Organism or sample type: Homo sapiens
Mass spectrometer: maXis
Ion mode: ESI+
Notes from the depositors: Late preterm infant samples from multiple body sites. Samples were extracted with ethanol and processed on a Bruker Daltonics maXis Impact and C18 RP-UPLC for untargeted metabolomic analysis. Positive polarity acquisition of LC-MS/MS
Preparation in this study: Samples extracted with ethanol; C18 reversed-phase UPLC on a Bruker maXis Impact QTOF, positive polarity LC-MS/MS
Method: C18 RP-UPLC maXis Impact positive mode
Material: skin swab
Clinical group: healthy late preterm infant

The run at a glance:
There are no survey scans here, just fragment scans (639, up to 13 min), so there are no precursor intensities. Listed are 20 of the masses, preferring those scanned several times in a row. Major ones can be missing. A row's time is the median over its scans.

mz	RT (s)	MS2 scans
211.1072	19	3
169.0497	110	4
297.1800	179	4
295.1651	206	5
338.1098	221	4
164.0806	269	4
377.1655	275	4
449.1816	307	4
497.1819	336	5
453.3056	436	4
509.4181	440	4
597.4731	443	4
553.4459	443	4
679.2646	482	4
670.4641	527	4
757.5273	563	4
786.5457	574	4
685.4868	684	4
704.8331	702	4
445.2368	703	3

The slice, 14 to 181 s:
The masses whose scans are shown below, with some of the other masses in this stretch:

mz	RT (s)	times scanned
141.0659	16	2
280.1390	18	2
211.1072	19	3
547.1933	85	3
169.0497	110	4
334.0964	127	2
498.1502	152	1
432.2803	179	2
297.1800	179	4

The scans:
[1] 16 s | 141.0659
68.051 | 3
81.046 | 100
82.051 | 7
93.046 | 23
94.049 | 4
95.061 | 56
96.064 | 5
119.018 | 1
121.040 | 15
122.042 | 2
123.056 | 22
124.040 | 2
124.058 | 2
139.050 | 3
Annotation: Ion formula C6H9N2O2+; adduct and structure open. Confidence 1.00.
Fragment ions: 81.046 C4H5N2+ (C2H4O2 lost); 93.046 C5H5N2+ (CH4O2 lost); 95.061 C5H7N2+ (CH2O2 lost); 123.056 C6H7N2O+ (H2O lost)

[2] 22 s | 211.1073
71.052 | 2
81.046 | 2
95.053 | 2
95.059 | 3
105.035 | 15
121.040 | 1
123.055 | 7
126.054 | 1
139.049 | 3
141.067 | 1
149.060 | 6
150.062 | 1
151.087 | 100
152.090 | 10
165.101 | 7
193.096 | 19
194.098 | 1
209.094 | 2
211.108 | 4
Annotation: Ion formula probably C10H15N2O3+. Confidence 0.51.
Fragment ions: 105.035 C7H5O+ (C3H10N2O2 lost); 123.055 C6H7N2O+ (C4H8O2 lost); 149.060 C9H9O2+ (CH6N2O lost); 151.087 C8H11N2O+ (C2H4O2 lost); 165.101 C9H13N2O+ (CH2O2 lost); 193.096 C10H13N2O2+ (H2O lost); 211.108 C10H15N2O3+ (precursor)

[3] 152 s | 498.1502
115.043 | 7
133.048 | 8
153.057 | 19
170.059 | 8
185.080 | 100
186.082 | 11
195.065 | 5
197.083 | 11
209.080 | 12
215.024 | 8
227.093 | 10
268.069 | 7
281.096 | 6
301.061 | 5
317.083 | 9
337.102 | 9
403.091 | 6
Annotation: Ion formula C19H29N3NaO9S+; adduct and structure open. Another ion of the same compound would help confirm this. Confidence 0.93.

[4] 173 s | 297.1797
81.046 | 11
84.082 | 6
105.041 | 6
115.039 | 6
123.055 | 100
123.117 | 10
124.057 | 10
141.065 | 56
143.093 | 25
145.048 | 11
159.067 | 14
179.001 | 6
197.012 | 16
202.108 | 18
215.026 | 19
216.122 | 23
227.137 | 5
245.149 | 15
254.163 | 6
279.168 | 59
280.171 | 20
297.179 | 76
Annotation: Ion formula C15H25N2O4+; adduct and structure open. Confidence 0.98.
Fragment ions: 81.046 C4H5N2+; 84.082 C5H10N+; 115.039 C5H7O3+ (C10H18N2O lost); 123.055 C6H7N2O+ (C9H18O3 lost); 123.117 C9H15+ (C6H10N2O4 lost); 141.065 C6H9N2O2+ (C9H16O2 lost); 159.067 C7H11O4+ (C8H14N2 lost); 202.108 C9H16NO4+ (C6H9N lost); 216.122 C10H18NO4+ (C5H7N lost); 227.137 C11H19N2O3+ (C4H6O lost); 245.149 C11H21N2O4+ (C4H4 lost); 279.168 C15H23N2O3+ (H2O lost); 297.179 C15H25N2O4+ (precursor)

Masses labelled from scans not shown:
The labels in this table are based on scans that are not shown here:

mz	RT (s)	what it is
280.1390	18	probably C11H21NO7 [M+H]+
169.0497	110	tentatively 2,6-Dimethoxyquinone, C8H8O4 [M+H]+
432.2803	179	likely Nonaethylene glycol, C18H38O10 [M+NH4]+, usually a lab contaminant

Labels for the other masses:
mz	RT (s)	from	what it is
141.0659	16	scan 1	C6H9N2O2+
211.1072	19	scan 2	tentatively C10H15N2O3+
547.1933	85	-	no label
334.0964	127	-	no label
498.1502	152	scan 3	probably C19H29N3NaO9S+
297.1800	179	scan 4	C15H25N2O4+